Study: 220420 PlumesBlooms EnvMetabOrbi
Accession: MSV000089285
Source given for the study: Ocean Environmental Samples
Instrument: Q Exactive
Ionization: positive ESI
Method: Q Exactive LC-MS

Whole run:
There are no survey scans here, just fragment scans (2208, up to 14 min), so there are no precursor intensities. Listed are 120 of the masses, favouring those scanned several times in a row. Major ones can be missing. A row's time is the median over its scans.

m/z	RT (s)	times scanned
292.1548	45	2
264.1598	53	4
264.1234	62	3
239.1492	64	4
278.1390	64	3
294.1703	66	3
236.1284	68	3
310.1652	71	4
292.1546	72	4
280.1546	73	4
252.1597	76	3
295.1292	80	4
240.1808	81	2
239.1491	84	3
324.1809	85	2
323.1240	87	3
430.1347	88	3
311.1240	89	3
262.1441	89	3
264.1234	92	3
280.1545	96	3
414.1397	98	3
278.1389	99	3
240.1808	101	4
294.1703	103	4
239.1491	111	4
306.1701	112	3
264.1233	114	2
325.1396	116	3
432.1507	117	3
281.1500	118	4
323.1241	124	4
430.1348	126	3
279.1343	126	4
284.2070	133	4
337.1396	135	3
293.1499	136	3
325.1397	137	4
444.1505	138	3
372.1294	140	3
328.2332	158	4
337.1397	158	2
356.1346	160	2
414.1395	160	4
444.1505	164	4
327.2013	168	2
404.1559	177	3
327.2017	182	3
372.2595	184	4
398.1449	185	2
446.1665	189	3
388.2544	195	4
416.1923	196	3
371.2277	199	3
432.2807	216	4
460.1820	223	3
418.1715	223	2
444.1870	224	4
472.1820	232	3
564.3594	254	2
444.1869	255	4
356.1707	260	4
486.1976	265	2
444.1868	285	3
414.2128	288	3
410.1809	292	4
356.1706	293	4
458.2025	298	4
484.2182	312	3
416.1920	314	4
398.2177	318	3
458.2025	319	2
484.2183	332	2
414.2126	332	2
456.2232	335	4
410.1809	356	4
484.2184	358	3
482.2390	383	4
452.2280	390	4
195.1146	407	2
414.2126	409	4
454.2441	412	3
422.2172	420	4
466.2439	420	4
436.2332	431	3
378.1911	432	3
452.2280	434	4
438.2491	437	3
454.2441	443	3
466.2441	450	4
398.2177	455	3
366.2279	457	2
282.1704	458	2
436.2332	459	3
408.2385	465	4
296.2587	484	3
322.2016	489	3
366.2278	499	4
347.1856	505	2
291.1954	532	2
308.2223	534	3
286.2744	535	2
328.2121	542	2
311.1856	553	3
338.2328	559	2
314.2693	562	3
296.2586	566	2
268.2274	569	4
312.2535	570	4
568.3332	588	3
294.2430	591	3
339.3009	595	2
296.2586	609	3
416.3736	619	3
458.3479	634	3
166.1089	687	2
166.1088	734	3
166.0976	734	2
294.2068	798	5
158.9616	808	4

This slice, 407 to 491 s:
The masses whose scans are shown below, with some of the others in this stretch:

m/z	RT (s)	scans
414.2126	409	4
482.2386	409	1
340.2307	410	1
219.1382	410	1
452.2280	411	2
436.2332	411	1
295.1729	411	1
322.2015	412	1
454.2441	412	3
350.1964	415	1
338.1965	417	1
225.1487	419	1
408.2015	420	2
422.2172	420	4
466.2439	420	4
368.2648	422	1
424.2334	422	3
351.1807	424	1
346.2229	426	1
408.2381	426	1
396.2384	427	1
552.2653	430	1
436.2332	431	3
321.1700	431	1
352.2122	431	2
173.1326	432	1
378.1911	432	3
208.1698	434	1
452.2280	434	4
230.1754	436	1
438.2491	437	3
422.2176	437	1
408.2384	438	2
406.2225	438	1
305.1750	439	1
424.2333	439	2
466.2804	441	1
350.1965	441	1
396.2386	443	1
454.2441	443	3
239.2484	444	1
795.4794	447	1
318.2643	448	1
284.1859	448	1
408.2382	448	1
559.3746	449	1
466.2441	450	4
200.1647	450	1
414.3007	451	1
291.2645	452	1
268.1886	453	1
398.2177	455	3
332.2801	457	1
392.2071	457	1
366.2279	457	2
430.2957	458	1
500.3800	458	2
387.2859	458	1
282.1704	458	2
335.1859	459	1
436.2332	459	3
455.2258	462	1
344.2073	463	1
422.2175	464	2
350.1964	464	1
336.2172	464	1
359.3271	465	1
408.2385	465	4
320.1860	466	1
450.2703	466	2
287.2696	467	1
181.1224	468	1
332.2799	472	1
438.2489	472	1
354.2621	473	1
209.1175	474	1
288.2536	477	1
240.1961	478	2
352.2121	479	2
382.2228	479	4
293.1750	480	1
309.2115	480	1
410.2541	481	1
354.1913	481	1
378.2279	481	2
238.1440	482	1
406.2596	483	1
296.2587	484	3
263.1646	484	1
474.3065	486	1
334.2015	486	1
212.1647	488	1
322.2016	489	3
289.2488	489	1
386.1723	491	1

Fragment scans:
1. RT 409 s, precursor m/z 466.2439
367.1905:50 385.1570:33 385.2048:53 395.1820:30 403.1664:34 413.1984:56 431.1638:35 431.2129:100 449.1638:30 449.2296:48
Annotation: Composition C24H36NO8+; not identified further.

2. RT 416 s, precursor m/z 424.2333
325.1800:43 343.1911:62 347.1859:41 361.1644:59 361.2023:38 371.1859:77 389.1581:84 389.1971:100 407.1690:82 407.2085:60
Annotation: Ion C22H34NO7+, likely [M+NH4]+ of C22H30O7; structure open.
Peaks:
389.1971 C22H29O6+
371.1859 C22H27O5+
361.2023 C21H29O5+
361.1644 C20H25O6+
347.1859 C20H27O5+
343.1911 C21H27O4+
325.1800 C21H25O3+

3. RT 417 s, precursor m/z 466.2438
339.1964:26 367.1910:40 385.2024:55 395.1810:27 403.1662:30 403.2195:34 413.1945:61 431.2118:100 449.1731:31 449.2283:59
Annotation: Composition C24H36NO8+; not identified further.
Peaks:
403.2195 C19H33NO8+•
385.2024 C23H29O5+
367.1910 C23H27O4+
339.1964 C22H27O3+

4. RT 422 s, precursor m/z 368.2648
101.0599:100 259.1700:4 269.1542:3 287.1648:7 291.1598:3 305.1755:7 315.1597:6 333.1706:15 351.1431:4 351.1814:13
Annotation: Ion C17H38NO7+, likely [M+NH4]+ of C17H34O7; structure open.
Peaks:
101.0599 C5H9O2+

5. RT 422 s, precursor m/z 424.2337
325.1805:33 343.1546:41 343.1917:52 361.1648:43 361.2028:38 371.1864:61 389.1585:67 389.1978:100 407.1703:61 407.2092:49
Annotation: Ion C22H34NO7+, likely [M+NH4]+ of C22H30O7; structure open.
Peaks:
371.1864 C22H27O5+
361.1648 C20H25O6+
343.1917 C21H27O4+
343.1546 C20H23O5+
325.1805 C21H25O3+

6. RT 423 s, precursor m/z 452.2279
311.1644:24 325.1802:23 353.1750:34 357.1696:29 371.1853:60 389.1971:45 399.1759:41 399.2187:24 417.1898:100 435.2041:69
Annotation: Ion C23H34NO8+, likely [M+NH4]+ of C23H30O8; structure open.
Peaks:
389.1971 C22H29O6+
371.1853 C22H27O5+
357.1696 C21H25O5+
353.1750 C22H25O4+
325.1802 C21H25O3+
311.1644 C20H23O3+

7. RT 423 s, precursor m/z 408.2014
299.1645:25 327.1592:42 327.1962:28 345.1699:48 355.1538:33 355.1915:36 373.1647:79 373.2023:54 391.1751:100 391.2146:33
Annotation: Ion C21H30NO7+, likely [M+NH4]+ of C21H26O7; structure open.
Peaks:
391.1751 C21H27O7+
373.1647 C21H25O6+
355.1538 C21H23O5+
345.1699 C20H25O5+
327.1592 C20H23O4+
299.1645 C19H23O3+

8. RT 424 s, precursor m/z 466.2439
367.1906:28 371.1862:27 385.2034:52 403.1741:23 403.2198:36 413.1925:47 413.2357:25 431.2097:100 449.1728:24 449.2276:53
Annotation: Composition C24H36NO8+; not identified further.
Peaks:
403.2198 C19H33NO8+•
371.1862 C22H27O5+
367.1906 C23H27O4+

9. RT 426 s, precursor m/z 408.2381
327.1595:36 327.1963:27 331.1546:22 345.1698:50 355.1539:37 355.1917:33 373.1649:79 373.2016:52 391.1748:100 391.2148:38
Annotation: Ion C22H34NO6+, likely [M+NH4]+ of C22H30O6; structure open.
Peaks:
373.2016 C22H29O5+
355.1917 C22H27O4+
345.1698 C20H25O5+
331.1546 C19H23O5+
327.1963 C21H27O3+
327.1595 C20H23O4+

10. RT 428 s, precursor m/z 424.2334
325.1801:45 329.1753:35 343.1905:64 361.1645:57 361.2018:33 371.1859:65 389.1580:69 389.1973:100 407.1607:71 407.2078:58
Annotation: Ion C22H34NO7+, likely [M+NH4]+ of C22H30O7; structure open.
Peaks:
407.2078 C22H31O7+
389.1973 C22H29O6+
371.1859 C22H27O5+
361.2018 C21H29O5+
361.1645 C20H25O6+
343.1905 C21H27O4+
329.1753 C20H25O4+
325.1801 C21H25O3+

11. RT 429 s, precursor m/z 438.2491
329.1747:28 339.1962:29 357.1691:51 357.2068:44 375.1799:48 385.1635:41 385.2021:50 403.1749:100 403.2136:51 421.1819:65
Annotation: Ion C23H36NO7+, likely [M+NH4]+ of C23H32O7; structure open.
Peaks:
385.2021 C23H29O5+
375.1799 C21H27O6+
357.2068 C22H29O4+
357.1691 C21H25O5+
339.1962 C22H27O3+
329.1747 C20H25O4+

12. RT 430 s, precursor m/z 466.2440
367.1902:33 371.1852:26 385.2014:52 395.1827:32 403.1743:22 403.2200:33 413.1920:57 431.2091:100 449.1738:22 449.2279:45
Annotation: Composition C24H36NO8+; not identified further.
Peaks:
403.2200 C19H33NO8+•
385.2014 C23H29O5+
371.1852 C22H27O5+
367.1902 C23H27O4+

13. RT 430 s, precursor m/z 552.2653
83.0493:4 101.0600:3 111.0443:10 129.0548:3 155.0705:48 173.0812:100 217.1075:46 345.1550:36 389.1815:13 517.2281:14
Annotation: Ion C24H42NO13+, likely [M+NH4]+ of C24H38O13; structure open.
Peaks:
517.2281 C24H37O12+
389.1815 C18H29O9+
345.1550 C16H25O8+
217.1075 C10H17O5+
173.0812 C8H13O4+
155.0705 C8H11O3+
111.0443 C6H7O2+
Chance of each structure for C24H38O13 [M+NH4]+:
O=C(O)CCCCC(=O)OCCOC(=O)CCCCC(=O)OCCOC(=O)CCCCC(=O)OCCO (in silico) 8%
O=C(O)CCCCC(=O)OCCOCCOC(=O)CCCCC(=O)OCCOC(=O)CCCCC(=O)O (in silico) 3%
not listed 89%

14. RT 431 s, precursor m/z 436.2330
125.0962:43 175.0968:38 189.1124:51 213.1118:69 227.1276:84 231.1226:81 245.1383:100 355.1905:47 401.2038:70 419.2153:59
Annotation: Ion C23H34NO7+, likely [M+NH4]+ of C23H30O7; structure open.
Peaks:
355.1905 C22H27O4+
245.1383 C12H21O5+
231.1226 C11H19O5+
227.1276 C12H19O4+
213.1118 C11H17O4+
189.1124 C9H17O4+
175.0968 C8H15O4+
125.0962 C8H13O+

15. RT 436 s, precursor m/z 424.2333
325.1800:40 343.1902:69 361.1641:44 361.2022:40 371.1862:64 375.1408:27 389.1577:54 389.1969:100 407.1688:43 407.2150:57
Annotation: Ion C22H34NO7+, likely [M+NH4]+ of C22H30O7; structure open.
Peaks:
389.1969 C22H29O6+
371.1862 C22H27O5+
361.2022 C21H29O5+
361.1641 C20H25O6+
343.1902 C21H27O4+
325.1800 C21H25O3+

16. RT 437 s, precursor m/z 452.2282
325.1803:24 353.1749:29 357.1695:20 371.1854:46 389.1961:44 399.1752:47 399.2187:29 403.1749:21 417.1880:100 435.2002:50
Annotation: Ion C23H34NO8+, likely [M+NH4]+ of C23H30O8; structure open.
Peaks:
403.1749 C22H27O7+
389.1961 C22H29O6+
371.1854 C22H27O5+
357.1695 C21H25O5+
353.1749 C22H25O4+
325.1803 C21H25O3+

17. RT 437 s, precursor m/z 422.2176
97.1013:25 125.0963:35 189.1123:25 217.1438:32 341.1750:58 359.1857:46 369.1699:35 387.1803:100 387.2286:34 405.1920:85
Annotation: Ion C22H32NO7+, likely [M+NH4]+ of C22H28O7; structure open.
Peaks:
405.1920 C22H29O7+
387.1803 C22H27O6+
369.1699 C22H25O5+
359.1857 C21H27O5+
341.1750 C21H25O4+
217.1438 C11H21O4+
189.1123 C9H17O4+
125.0963 C8H13O+
97.1013 C7H13+

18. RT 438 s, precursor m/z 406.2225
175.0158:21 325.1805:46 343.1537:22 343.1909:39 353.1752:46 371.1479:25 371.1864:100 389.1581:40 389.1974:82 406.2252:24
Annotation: Composition C22H32NO6+; not identified further.
Peaks:
406.2252 C22H32NO6+ (precursor)
389.1974 C22H29O6+
371.1864 C22H27O5+
353.1752 C22H25O4+
343.1909 C21H27O4+
343.1537 C20H23O5+
325.1805 C21H25O3+

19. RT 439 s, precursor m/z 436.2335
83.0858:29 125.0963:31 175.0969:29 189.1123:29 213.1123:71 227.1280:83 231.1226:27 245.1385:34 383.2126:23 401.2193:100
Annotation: Ion formula probably C23H34NO7+. A better scan would help confirm this.
Peaks:
401.2193 C23H31NO5+•
245.1385 C12H21O5+
231.1226 C11H19O5+
227.1280 C12H19O4+
213.1123 C11H17O4+
189.1123 C9H17O4+
175.0969 C8H15O4+
125.0963 C8H13O+
83.0858 C6H11+

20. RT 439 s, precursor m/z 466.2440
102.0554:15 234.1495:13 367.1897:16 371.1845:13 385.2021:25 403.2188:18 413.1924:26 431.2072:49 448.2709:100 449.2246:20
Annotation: Ion C24H36NO8+, likely [M+NH4]+ of C24H32O8; structure open.
Peaks:
431.2072 C24H31O7+
385.2021 C23H29O5+
367.1897 C23H27O4+
234.1495 C14H20NO2+

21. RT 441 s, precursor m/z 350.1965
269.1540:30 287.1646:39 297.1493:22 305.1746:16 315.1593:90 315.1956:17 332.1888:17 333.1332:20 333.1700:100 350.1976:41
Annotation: Composition C19H28NO5+; not identified further.
Peaks:
350.1976 C19H28NO5+ (precursor)
333.1700 C19H25O5+
315.1593 C19H23O4+
305.1746 C18H25O4+
297.1493 C19H21O3+
287.1646 C18H23O3+
269.1540 C18H21O2+

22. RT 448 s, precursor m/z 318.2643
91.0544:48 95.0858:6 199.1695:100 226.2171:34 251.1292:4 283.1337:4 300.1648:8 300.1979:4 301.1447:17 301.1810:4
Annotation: Ion formula probably C17H36NO4+.
Peaks:
226.2171 C14H28NO+
199.1695 C12H23O2+
95.0858 C7H11+
91.0544 C7H7+

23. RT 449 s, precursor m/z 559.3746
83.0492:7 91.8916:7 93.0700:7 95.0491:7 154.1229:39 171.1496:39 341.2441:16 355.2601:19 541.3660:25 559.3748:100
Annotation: Ion formula probably C32H51N2O6+.
Peaks:
559.3748 C32H51N2O6+ (precursor)
541.3660 C32H49N2O5+
355.2601 C19H35N2O4+
341.2441 C18H33N2O4+
171.1496 C9H19N2O+
154.1229 C9H16NO+
95.0491 C6H7O+
93.0700 C7H9+
83.0492 C5H7O+

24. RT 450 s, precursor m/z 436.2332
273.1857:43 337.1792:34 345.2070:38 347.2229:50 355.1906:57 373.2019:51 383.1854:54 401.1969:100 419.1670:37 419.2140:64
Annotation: Ion C23H34NO7+, likely [M+NH4]+ of C23H30O7; structure open.
Peaks:
401.1969 C23H29O6+
383.1854 C23H27O5+
373.2019 C22H29O5+
355.1906 C22H27O4+
347.2229 C21H31O4+
345.2070 C21H29O4+
273.1857 C18H25O2+

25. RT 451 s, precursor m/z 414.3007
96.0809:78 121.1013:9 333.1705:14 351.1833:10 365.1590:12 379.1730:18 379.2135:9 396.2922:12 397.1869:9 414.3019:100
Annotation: Composition C26H40NO3+; not identified further.
Peaks:
414.3019 C26H40NO3+ (precursor)
121.1013 C9H13+
96.0809 C6H10N+

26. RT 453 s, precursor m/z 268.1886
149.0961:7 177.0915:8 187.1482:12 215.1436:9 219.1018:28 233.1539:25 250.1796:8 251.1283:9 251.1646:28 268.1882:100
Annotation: No confident formula. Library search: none.

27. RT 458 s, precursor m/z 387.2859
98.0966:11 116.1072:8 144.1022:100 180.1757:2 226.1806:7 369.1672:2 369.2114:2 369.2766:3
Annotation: Ion formula probably C20H39N2O5+.
Peaks:
226.1806 C13H24NO2+
144.1022 C7H14NO2+
116.1072 C6H14NO+
98.0966 C6H12N+

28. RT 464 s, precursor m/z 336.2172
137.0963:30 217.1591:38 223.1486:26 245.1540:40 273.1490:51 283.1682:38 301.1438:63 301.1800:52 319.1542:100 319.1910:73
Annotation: Ion C19H30NO4+, likely [M+NH4]+ of C19H26O4; structure open.
Peaks:
319.1910 C19H27O4+
301.1800 C19H25O3+
273.1490 C17H21O3+
245.1540 C16H21O2+
223.1486 C17H19+
217.1591 C15H21O+
137.0963 C9H13O+

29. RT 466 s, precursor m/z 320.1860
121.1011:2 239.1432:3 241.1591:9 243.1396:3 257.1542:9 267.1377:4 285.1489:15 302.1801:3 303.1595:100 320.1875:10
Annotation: Ion C18H26NO4+, likely [M+NH4]+ of C18H22O4; structure open.
Peaks:
320.1875 C18H26NO4+ (precursor)
303.1595 C18H23O4+
285.1489 C18H21O3+
257.1542 C17H21O2+
241.1591 C17H21O+

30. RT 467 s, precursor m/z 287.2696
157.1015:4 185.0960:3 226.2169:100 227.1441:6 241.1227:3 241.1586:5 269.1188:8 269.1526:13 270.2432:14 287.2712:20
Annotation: Ion C16H35N2O2+, likely [M+H]+ of C16H34N2O2; structure open.
Peaks:
287.2712 C16H35N2O2+ (precursor)
270.2432 C16H32NO2+
226.2169 C14H28NO+
Chance of each structure for C16H34N2O2 [M+H]+:
N-[2-(2-hydroxyethylamino)ethyl]dodecanamide, CCCCCCCCCCCC(=O)NCCNCCO 46%
not listed 54%

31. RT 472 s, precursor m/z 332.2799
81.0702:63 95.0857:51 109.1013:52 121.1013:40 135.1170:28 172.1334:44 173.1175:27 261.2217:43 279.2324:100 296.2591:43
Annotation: Composition C18H38NO4+; not identified further.
Peaks:
296.2591 C18H34NO2+
279.2324 C18H31O2+
261.2217 C18H29O+
173.1175 C9H17O3+
172.1334 C9H18NO2+
135.1170 C10H15+
121.1013 C9H13+
109.1013 C8H13+
95.0857 C7H11+
81.0702 C6H9+

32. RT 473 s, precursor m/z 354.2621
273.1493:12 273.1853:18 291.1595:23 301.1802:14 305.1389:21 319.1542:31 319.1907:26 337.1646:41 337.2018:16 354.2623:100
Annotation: Ion formula probably C18H37NNaO4+. Another ion of the same compound would help confirm this. Much of the strong signal is not assigned to this ion.

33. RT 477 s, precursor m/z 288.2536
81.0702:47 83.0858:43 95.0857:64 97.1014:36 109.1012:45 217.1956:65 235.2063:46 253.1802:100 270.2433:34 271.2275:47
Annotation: Composition C16H34NO3+; not identified further.
Peaks:
271.2275 C16H31O3+
270.2433 C16H32NO2+
235.2063 C16H27O+
217.1956 C16H25+
109.1012 C8H13+
97.1014 C7H13+
95.0857 C7H11+
83.0858 C6H11+
81.0702 C6H9+

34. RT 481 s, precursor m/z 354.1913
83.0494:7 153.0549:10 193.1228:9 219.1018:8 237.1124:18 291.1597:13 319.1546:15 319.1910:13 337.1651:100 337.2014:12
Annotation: Ion C18H28NO6+, likely [M+NH4]+ of C18H24O6; structure open.
Peaks:
337.1651 C18H25O6+
319.1546 C18H23O5+
291.1597 C17H23O4+
237.1124 C13H17O4+
219.1018 C13H15O3+
193.1228 C12H17O2+
153.0549 C8H9O3+
83.0494 C5H7O+

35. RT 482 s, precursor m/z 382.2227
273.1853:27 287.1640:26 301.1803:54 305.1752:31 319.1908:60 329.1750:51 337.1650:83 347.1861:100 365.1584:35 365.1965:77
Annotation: Ion C20H32NO6+, likely [M+NH4]+ of C20H28O6; structure open.
Peaks:
365.1965 C20H29O6+
347.1861 C20H27O5+
337.1650 C18H25O6+
329.1750 C20H25O4+
319.1908 C19H27O4+
305.1752 C18H25O4+
301.1803 C19H25O3+
287.1640 C18H23O3+
273.1853 C18H25O2+

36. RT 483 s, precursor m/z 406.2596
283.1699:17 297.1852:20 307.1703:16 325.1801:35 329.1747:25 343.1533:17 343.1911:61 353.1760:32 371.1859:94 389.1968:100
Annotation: No confident formula. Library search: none.

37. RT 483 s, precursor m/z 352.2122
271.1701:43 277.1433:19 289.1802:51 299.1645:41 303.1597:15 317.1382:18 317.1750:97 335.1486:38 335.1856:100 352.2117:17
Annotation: Ion C19H30NO5+, likely [M+NH4]+ of C19H26O5; structure open.
Peaks:
352.2117 C19H30NO5+ (precursor)
335.1856 C19H27O5+
317.1750 C19H25O4+
303.1597 C18H23O4+
299.1645 C19H23O3+
289.1802 C18H25O3+
277.1433 C16H21O4+
271.1701 C18H23O2+

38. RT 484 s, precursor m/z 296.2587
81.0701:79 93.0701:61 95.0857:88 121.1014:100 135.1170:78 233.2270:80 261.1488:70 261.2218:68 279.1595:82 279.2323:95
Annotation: Composition C18H34NO2+; not identified further.
Peaks:
279.2323 C18H31O2+
261.2218 C18H29O+
233.2270 C17H29+
135.1170 C10H15+
121.1014 C9H13+
95.0857 C7H11+
93.0701 C7H9+
81.0701 C6H9+

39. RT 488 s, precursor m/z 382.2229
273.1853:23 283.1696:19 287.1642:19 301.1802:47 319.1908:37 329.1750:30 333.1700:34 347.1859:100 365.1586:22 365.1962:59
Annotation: Ion C20H32NO6+, likely [M+NH4]+ of C20H28O6; structure open.
Peaks:
365.1962 C20H29O6+
347.1859 C20H27O5+
333.1700 C19H25O5+
329.1750 C20H25O4+
319.1908 C19H27O4+
301.1802 C19H25O3+
287.1642 C18H23O3+
283.1696 C19H23O2+
273.1853 C18H25O2+

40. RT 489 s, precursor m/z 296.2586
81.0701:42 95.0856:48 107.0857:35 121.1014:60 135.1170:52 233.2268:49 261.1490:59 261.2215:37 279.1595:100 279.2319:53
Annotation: Composition C18H34NO2+; not identified further.
Peaks:
279.2319 C18H31O2+
261.2215 C18H29O+
233.2268 C17H29+
135.1170 C10H15+
121.1014 C9H13+
107.0857 C8H11+
95.0856 C7H11+
81.0701 C6H9+

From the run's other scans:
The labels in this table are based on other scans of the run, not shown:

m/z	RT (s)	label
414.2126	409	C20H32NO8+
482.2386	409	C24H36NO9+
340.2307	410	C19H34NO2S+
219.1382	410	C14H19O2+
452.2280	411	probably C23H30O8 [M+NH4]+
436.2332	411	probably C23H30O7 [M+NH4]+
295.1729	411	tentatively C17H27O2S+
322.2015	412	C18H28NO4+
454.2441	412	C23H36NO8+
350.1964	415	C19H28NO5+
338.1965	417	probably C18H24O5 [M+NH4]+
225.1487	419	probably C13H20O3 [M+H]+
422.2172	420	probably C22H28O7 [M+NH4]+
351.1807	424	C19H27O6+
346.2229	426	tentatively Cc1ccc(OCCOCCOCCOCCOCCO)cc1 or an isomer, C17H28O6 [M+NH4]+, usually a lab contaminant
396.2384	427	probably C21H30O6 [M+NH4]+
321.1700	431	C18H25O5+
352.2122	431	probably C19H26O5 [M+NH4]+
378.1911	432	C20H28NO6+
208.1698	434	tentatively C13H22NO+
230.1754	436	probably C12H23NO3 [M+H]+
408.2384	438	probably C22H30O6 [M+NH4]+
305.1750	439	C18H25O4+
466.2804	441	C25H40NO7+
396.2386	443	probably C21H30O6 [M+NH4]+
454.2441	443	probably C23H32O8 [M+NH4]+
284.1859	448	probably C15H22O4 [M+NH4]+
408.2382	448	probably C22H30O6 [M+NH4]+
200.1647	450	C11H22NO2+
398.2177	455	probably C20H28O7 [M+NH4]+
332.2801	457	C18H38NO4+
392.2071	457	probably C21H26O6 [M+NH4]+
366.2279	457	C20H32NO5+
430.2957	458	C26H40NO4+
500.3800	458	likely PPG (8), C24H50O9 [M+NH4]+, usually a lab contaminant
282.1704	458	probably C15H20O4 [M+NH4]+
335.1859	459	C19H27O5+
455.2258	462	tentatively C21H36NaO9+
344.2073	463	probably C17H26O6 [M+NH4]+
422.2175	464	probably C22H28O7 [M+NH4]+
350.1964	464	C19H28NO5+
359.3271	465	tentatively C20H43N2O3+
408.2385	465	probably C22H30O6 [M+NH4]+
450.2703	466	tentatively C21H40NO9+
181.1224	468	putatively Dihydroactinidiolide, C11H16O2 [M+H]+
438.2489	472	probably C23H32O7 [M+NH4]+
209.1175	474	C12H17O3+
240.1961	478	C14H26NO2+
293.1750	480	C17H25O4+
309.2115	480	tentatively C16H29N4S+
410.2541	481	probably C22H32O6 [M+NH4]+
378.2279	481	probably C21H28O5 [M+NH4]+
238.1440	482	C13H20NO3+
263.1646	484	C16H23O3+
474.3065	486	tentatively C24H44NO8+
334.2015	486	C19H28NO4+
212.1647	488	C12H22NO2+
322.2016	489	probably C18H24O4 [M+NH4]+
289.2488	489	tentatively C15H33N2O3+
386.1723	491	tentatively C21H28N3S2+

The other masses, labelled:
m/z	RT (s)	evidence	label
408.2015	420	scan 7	probably C21H26O7 [M+NH4]+
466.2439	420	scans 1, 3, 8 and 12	probably C24H36NO8+
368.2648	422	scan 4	probably C17H34O7 [M+NH4]+
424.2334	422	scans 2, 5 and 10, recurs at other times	probably C22H30O7 [M+NH4]+ (perhaps background, or a peak's tail)
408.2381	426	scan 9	probably C22H30O6 [M+NH4]+
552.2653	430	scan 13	probably C24H38O13 [M+NH4]+
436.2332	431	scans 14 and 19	probably C23H30O7 [M+NH4]+
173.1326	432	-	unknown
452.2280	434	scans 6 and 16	probably C23H30O8 [M+NH4]+
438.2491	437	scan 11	probably C23H32O7 [M+NH4]+
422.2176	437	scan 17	probably C22H28O7 [M+NH4]+
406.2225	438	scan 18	C22H32NO6+
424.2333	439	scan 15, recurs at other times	probably C22H30O7 [M+NH4]+ (perhaps background, or a peak's tail)
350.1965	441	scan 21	C19H28NO5+
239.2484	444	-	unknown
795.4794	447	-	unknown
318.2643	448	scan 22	tentatively C17H36NO4+
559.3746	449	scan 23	tentatively C32H51N2O6+
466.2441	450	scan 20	probably C24H32O8 [M+NH4]+
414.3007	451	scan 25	C26H40NO3+
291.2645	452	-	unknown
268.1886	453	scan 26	unknown
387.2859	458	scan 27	tentatively C20H39N2O5+
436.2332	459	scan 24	probably C23H30O7 [M+NH4]+
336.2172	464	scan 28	probably C19H26O4 [M+NH4]+
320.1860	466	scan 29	probably C18H22O4 [M+NH4]+
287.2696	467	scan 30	probably C16H34N2O2 [M+H]+
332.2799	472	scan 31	C18H38NO4+
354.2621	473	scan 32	tentatively C18H37NNaO4+ (the spectrum may be mixed)
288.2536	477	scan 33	C16H34NO3+
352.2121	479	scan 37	probably C19H26O5 [M+NH4]+
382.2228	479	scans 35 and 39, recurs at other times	probably C20H28O6 [M+NH4]+ (perhaps background, or a peak's tail)
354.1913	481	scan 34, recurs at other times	probably C18H24O6 [M+NH4]+ (perhaps background, or a peak's tail)
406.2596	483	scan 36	unknown
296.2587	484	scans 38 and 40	C18H34NO2+